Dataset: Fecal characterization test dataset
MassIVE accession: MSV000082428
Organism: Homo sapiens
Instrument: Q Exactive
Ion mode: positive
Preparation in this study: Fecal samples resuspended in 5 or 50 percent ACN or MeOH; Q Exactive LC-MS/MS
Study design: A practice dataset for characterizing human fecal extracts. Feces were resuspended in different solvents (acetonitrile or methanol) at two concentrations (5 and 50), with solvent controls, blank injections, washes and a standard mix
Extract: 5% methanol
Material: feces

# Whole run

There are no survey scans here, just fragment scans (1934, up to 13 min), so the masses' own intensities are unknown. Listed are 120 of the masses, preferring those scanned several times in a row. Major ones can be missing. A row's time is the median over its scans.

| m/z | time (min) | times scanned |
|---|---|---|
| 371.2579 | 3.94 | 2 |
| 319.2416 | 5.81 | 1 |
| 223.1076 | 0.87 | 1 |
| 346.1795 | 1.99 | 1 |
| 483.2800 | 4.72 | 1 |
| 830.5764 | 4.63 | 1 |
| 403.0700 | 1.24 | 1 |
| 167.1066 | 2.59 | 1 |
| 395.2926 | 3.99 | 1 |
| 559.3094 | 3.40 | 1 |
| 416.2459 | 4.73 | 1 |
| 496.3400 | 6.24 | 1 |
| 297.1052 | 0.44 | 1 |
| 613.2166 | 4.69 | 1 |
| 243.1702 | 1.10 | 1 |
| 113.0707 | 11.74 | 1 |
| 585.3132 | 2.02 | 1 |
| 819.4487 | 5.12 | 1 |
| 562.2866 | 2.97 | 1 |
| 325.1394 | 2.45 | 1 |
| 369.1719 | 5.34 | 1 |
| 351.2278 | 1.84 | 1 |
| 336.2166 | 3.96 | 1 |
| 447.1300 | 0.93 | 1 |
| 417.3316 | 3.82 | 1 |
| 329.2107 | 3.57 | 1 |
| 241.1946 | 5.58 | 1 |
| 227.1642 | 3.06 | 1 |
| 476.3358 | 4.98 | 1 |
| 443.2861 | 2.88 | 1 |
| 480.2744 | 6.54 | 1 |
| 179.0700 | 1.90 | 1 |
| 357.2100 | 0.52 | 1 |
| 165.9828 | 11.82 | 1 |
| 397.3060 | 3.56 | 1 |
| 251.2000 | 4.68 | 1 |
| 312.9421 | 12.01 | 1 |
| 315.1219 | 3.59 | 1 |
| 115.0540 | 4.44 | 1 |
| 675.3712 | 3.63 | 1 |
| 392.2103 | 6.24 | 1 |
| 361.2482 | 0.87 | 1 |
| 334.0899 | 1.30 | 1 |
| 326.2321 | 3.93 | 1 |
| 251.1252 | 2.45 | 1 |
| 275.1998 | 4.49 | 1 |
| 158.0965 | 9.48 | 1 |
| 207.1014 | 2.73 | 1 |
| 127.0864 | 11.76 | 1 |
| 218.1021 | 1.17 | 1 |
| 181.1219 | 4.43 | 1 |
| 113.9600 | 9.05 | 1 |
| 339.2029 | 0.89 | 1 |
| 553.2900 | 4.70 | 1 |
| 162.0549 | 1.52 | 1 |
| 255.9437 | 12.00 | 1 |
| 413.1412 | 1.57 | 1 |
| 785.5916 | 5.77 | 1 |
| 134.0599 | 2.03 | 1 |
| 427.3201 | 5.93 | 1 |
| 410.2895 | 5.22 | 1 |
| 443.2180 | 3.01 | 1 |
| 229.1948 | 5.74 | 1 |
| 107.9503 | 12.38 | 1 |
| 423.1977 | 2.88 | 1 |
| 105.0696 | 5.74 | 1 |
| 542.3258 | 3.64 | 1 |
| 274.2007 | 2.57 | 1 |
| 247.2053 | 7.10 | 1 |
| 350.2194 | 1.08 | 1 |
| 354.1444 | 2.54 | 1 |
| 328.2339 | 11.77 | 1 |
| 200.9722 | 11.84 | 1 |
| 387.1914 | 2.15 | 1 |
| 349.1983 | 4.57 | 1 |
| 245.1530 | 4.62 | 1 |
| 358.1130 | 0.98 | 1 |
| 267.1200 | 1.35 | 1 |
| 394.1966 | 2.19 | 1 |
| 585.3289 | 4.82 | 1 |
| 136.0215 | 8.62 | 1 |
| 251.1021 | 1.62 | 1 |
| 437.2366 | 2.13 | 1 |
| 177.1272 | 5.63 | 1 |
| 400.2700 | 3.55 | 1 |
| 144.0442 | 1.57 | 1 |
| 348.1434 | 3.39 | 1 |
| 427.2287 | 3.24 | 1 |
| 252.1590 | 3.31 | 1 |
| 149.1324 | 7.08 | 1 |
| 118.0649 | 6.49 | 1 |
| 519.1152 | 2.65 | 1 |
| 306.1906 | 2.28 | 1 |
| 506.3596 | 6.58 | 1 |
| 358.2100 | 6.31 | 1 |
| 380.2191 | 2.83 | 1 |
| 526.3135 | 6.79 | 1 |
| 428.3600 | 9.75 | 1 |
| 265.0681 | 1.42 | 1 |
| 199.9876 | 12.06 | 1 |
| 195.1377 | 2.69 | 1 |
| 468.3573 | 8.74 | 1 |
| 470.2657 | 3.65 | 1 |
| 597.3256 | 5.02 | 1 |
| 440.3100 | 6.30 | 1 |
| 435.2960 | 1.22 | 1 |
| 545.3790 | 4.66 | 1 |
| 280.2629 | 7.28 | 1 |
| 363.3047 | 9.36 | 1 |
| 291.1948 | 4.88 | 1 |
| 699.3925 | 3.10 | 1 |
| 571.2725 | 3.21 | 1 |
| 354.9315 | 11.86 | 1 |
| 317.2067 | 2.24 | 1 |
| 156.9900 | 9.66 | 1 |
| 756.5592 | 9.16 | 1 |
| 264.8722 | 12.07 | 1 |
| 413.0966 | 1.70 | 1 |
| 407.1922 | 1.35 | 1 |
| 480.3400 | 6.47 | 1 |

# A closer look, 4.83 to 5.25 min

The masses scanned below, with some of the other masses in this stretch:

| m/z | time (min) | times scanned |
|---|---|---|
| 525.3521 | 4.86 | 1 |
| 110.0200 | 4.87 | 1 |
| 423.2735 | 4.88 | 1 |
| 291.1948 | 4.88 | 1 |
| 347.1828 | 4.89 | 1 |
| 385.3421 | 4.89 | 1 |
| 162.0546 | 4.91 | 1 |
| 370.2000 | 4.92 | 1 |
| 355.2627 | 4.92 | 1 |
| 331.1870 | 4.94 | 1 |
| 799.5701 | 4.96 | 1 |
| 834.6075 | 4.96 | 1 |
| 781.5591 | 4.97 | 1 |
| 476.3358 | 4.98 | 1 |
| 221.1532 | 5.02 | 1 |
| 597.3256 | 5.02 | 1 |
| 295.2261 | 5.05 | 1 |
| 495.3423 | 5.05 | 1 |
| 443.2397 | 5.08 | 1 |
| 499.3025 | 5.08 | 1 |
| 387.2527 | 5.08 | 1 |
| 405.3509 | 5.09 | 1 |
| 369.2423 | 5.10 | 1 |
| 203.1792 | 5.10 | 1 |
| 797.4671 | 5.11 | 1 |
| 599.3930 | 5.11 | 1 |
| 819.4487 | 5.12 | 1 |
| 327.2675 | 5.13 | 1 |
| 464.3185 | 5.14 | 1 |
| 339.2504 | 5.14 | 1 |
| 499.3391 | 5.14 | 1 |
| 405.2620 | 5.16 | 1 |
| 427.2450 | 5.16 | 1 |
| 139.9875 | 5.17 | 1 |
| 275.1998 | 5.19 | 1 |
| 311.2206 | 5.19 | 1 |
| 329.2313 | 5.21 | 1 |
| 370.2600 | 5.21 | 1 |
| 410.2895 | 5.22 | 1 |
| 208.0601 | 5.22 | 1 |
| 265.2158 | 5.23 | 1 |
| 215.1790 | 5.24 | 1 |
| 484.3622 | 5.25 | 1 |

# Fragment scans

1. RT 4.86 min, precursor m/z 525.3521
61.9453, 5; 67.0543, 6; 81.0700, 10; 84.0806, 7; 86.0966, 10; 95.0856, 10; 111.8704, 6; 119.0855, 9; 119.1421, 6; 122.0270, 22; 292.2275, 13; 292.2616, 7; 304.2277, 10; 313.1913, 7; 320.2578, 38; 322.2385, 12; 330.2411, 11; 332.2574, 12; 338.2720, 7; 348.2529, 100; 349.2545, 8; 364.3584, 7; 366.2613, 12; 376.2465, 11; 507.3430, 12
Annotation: Precursor loses H2O to 507.3430. Low-mass fragments fit 119.0855 C9H11+, 95.0856 C7H11+, 86.0966 C5H12N+, 84.0806 C5H10N+, 81.0700 C6H9+. Ranked ion formulas (unconfirmed): C28H49N2O7+ 0.87. If right, neutral C28H48N2O7, [M+H]+. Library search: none.

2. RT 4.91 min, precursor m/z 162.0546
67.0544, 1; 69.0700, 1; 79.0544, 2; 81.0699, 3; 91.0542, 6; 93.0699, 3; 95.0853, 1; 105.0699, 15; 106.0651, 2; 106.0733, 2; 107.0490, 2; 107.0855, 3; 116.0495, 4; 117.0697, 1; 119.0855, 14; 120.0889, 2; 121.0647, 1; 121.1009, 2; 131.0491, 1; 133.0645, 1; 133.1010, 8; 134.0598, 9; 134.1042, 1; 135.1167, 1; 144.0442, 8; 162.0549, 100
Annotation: Precursor loses H2O to 144.0442, CO to 134.0598, CH2O2 to 116.0495. C9H8NO2+; most likely C9H7NO2 as [M+H]+. No structure assigned.

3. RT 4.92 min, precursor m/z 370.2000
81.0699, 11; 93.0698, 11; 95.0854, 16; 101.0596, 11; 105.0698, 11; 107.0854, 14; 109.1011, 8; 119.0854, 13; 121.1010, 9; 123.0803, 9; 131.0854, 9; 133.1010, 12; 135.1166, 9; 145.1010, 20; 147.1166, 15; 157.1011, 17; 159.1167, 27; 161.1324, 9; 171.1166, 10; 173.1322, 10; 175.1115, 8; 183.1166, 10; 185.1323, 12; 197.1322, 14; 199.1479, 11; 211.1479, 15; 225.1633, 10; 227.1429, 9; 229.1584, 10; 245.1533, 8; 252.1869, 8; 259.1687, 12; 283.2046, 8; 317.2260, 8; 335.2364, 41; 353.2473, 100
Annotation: Low-mass fragments fit 159.1167 C12H15+, 157.1011 C12H13+, 147.1166 C11H15+, 145.1010 C11H13+, 95.0854 C7H11+. Formula: undetermined. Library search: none.

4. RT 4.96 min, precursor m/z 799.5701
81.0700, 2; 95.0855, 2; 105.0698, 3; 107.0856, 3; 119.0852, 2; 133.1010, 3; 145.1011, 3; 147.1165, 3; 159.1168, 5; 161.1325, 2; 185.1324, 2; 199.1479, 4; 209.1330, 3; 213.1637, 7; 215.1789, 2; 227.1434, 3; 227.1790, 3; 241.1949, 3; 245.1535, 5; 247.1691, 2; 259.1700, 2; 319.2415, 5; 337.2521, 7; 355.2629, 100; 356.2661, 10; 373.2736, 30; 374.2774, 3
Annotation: Ion formula probably C48H79O9+. Another ion of the same compound would help confirm this. Estimated probability 0.81.

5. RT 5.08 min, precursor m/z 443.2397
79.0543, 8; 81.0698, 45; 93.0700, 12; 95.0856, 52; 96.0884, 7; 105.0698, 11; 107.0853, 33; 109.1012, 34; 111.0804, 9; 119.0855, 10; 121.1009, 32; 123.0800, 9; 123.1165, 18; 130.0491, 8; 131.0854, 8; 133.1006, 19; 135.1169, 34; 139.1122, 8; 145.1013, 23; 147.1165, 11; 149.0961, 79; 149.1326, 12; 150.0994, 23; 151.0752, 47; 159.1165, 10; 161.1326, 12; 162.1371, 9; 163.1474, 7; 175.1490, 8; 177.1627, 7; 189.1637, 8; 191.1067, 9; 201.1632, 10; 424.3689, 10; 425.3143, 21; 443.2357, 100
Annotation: Low-mass fragments fit 149.0961 C10H13O+, 135.1169 C10H15+, 109.1012 C8H13+, 95.0856 C7H11+, 81.0698 C6H9+. Ranked ion formulas (unconfirmed): C19H40O9P+ 0.57. If right, neutral C19H39O9P, [M+H]+. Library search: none.

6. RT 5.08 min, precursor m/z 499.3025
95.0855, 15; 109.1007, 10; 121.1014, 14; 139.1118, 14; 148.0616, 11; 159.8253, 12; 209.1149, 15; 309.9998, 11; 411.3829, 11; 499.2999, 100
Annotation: Ion formula probably C28H44NaO6+. Another ion of the same compound would help confirm this. Estimated probability 0.75.

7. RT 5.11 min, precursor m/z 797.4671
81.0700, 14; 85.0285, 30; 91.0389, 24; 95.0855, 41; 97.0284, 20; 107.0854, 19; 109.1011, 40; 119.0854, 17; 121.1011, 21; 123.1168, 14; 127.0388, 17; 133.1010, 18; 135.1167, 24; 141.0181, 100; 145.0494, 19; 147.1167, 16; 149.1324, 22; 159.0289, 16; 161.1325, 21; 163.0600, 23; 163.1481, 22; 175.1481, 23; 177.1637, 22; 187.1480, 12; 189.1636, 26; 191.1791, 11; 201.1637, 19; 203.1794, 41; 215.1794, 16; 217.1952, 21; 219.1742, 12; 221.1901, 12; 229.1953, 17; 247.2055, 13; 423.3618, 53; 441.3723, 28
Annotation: Tentatively Soyasaponin III, CC1(C)CC(O)C2(C)CCC3(C)C(=CCC4C5(C)CCC(OC6OC(C(=O)O)C(O)C(O)C6OC6OC(CO)C(O)C(O)C6O)C(C)(CO)C5CCC43C)C2C1 or a related isomer (C42H68O14, [M+H]+). Estimated probability 0.52.
Candidates for C42H68O14 [M+H]+, with the chance of each:
- Soyasaponin III, CC1(C)CC(O)C2(C)CCC3(C)C(=CCC4C5(C)CCC(OC6OC(C(=O)O)C(O)C(O)C6OC6OC(CO)C(O)C(O)C6O)C(C)(CO)C5CCC43C)C2C1 (0.29)
- not listed (0.71)

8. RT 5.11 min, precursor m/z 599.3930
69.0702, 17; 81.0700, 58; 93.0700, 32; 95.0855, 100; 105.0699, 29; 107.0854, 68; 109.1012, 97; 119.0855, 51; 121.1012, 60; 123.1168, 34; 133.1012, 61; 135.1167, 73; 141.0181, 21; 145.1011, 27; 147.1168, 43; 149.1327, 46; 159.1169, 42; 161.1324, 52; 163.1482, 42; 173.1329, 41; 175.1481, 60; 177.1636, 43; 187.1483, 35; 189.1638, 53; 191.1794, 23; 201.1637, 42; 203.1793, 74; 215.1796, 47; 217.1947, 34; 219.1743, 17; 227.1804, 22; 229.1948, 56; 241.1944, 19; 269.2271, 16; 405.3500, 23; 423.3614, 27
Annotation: Precursor loses C6H8O6 to 423.3614. Tentatively soyasapogenol B 3-O-beta-glucuronide, CC1(C)CC(O)C2(C)CCC3(C)C(=CCC4C5(C)CCC(OC6OC(C(=O)O)C(O)C(O)C6O)C(C)(CO)C5CCC43C)C2C1 or a related isomer (C36H58O9, [M+H-2H2O]+). Estimated probability 0.50.
Candidates for C36H58O9 [M+H-2H2O]+, with the chance of each:
- soyasapogenol B 3-O-beta-glucuronide, CC1(C)CC(O)C2(C)CCC3(C)C(=CCC4C5(C)CCC(OC6OC(C(=O)O)C(O)C(O)C6O)C(C)(CO)C5CCC43C)C2C1 (0.24)
- not listed (0.76)

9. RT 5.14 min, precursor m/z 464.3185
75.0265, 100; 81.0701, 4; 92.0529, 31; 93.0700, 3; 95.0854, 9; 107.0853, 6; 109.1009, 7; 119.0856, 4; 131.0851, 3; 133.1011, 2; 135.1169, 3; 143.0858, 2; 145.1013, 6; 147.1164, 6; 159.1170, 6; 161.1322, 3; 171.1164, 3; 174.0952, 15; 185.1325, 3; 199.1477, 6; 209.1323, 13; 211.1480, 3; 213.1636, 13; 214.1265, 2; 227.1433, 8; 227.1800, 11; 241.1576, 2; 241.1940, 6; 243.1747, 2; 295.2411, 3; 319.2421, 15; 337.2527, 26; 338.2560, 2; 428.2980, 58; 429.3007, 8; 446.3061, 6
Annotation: Precursor loses 2 H2O to 428.2980. Tentatively CSCCNC(=O)CCC(C)C1CCC2C3C(O)CC4CC(O)CCC4(C)C3CC(O)C12C (C27H47NO4S, [M+H-H2O]+). Estimated probability 0.58.
Candidates for C27H47NO4S [M+H-H2O]+, with the chance of each:
- CSCCNC(=O)CCC(C)C1CCC2C3C(O)CC4CC(O)CCC4(C)C3CC(O)C12C (0.58)
- CSCCNC(=O)CCC(C)C1CCC2C3C(O)C(O)C4CC(O)CCC4(C)C3CCC12C (0.09)
- not listed (0.33)

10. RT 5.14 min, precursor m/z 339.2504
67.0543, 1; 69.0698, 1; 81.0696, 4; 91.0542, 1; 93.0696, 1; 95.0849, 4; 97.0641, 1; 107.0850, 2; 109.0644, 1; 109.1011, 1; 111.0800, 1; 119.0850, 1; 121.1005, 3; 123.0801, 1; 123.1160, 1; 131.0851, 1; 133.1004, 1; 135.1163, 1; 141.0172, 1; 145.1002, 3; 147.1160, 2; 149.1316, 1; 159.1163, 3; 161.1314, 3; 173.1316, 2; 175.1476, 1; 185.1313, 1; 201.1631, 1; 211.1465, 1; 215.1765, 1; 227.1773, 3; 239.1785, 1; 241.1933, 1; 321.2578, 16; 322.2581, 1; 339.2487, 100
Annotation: Ion formula probably C18H36NaO4+. The call may need more than this one scan. Estimated probability 0.60.
Candidates for C18H36O4 [M+Na]+, with the chance of each:
- 9,10-Dihydroxystearic acid, CCCCCCCCC(O)C(O)CCCCCCCC(=O)O (0.11)
- not listed (0.89)

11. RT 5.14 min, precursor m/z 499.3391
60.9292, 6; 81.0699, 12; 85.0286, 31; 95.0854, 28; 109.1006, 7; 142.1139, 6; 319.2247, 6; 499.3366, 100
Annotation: Ion formula probably C29H48NaO5+. The call may need more than this one scan. Estimated probability 0.51.
Candidates for C29H48O5 [M+Na]+, with the chance of each:
- CC1=C(C)C(=O)C(CCC(C)(O)CCCC(C)CCCC(C)CCCC(C)C(=O)O)=C(C)C1=O (0.12)
- Cc1c(C)c2c(c(C)c1O)CCC(C)(CCCC(C)CCCC(C)(O)CCCC(C)C(=O)O)O2 (in silico) (0.05)
- not listed (0.83)

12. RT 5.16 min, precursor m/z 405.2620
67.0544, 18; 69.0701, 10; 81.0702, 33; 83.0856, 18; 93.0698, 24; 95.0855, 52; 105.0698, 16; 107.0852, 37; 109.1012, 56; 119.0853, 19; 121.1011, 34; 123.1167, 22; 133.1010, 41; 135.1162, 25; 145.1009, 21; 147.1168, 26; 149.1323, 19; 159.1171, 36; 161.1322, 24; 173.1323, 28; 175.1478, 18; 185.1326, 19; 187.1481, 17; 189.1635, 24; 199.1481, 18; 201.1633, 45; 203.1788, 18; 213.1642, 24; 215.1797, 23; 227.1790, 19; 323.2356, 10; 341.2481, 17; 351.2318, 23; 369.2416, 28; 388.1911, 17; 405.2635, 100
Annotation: Precursor loses 2 H2O to 369.2416, 3 H2O to 351.2318. Composition C24H37O5+; not identified further. A better scan would help confirm this. Estimated probability 0.92.

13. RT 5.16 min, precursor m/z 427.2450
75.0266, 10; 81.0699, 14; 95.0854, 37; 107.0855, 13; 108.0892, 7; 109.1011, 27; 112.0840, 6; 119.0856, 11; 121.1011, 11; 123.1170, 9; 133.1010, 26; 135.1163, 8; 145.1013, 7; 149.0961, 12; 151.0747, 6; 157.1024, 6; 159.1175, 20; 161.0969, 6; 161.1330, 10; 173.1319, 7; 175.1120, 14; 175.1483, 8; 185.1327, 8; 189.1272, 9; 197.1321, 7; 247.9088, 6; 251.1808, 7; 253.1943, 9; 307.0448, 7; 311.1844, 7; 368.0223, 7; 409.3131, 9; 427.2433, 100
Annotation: Ion formula probably C24H36NaO5+. Estimated probability 0.73.

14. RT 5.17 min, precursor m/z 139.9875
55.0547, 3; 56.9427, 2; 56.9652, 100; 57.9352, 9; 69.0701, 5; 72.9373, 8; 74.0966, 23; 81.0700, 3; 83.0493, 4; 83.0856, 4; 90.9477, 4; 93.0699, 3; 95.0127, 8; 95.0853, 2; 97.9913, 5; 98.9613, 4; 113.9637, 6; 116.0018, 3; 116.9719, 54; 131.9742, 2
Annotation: Likely inorganic or metal-containing ion. Estimated probability 0.80.

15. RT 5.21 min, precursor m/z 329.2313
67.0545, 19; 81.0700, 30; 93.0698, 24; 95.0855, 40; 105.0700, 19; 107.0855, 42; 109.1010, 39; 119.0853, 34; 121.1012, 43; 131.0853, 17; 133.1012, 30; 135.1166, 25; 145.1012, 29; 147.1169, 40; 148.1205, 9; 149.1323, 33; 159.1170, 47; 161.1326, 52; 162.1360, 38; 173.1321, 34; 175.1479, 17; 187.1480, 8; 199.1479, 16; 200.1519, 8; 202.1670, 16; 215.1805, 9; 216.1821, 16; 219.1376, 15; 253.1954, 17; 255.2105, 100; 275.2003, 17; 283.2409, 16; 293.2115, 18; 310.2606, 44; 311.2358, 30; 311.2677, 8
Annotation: Precursor loses 2 H2O to 293.2115, 3 H2O to 275.2003. Ion formula probably C18H33O5+. Another ion of the same compound would help confirm this. Estimated probability 0.66.

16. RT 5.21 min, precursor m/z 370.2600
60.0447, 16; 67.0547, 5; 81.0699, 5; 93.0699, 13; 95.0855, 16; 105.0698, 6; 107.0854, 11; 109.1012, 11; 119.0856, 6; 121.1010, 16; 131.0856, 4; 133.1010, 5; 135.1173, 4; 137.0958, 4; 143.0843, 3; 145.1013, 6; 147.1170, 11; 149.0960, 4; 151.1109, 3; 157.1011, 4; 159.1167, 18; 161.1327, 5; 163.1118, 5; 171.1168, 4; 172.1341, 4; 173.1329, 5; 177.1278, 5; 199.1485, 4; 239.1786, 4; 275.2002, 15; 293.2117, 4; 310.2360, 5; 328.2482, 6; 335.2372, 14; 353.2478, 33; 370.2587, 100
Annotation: Ion formula probably C20H36NO5+. Estimated probability 0.74.

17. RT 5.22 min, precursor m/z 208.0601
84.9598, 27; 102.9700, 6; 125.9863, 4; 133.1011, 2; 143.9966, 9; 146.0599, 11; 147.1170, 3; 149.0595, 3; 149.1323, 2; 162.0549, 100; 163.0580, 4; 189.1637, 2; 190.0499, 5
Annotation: Precursor loses CH2O2 to 162.0549. C10H10NO4+; most likely C10H9NO4 as [M+H]+. No structure assigned. Estimated probability 0.88.

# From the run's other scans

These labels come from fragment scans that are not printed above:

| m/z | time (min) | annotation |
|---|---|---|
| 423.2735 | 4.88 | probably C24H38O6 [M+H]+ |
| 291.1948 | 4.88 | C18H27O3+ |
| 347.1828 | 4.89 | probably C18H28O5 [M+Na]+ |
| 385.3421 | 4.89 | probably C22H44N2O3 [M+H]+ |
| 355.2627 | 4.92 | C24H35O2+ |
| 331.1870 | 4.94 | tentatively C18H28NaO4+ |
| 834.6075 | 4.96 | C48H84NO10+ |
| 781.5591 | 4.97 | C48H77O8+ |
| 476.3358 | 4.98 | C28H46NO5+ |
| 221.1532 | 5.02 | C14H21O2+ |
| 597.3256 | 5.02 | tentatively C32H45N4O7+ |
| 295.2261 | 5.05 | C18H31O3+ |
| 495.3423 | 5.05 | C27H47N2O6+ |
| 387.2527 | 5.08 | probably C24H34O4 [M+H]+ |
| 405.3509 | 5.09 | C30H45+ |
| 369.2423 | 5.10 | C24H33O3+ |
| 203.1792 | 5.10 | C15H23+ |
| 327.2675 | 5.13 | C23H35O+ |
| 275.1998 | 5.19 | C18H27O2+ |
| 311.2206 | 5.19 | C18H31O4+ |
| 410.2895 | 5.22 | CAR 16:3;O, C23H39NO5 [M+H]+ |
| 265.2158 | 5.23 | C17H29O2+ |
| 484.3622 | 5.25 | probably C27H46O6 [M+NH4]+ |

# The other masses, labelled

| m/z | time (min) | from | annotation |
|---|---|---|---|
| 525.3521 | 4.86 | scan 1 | unknown |
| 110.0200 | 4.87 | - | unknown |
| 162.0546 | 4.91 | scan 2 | probably C9H7NO2 [M+H]+ |
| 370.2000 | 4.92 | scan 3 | unknown |
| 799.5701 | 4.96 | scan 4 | tentatively C48H79O9+ |
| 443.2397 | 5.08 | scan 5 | unknown |
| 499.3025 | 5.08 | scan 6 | tentatively C28H44NaO6+ |
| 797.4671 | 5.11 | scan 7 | tentatively Soyasaponin III or an isomer, C42H68O14 [M+H]+ |
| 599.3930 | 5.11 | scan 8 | tentatively soyasapogenol B 3-O-beta-glucuronide or an isomer, C36H58O9 [M+H-2H2O]+ |
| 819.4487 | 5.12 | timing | probably [M+Na]+ of the molecule that gives 797.4671 (tentatively Soyasaponin III or an isomer) |
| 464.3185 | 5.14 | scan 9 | tentatively CSCCNC(=O)CCC(C)C1CCC2C3C(O)CC4CC(O)CCC4(C)C3CC(O)C12C, C27H47NO4S [M+H-H2O]+ |
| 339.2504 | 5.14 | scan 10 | tentatively C18H36NaO4+ |
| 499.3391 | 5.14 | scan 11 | tentatively C29H48NaO5+ |
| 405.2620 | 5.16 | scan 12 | probably C24H37O5+ |
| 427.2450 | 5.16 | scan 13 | tentatively C24H36NaO5+ |
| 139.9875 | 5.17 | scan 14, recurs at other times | probably an inorganic or metal-containing ion (perhaps background, or a peak's tail) |
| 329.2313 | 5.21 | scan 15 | tentatively C18H33O5+ |
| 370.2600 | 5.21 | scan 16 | tentatively C20H36NO5+ |
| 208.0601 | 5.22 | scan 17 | probably C10H9NO4 [M+H]+ |
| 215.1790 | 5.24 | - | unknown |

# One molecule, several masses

- At 5.11 min, 2 masses probably come from one molecule, tentatively Soyasaponin III or an isomer (C42H68O14): 797.4671 [M+H]+ and 819.4487 [M+Na]+.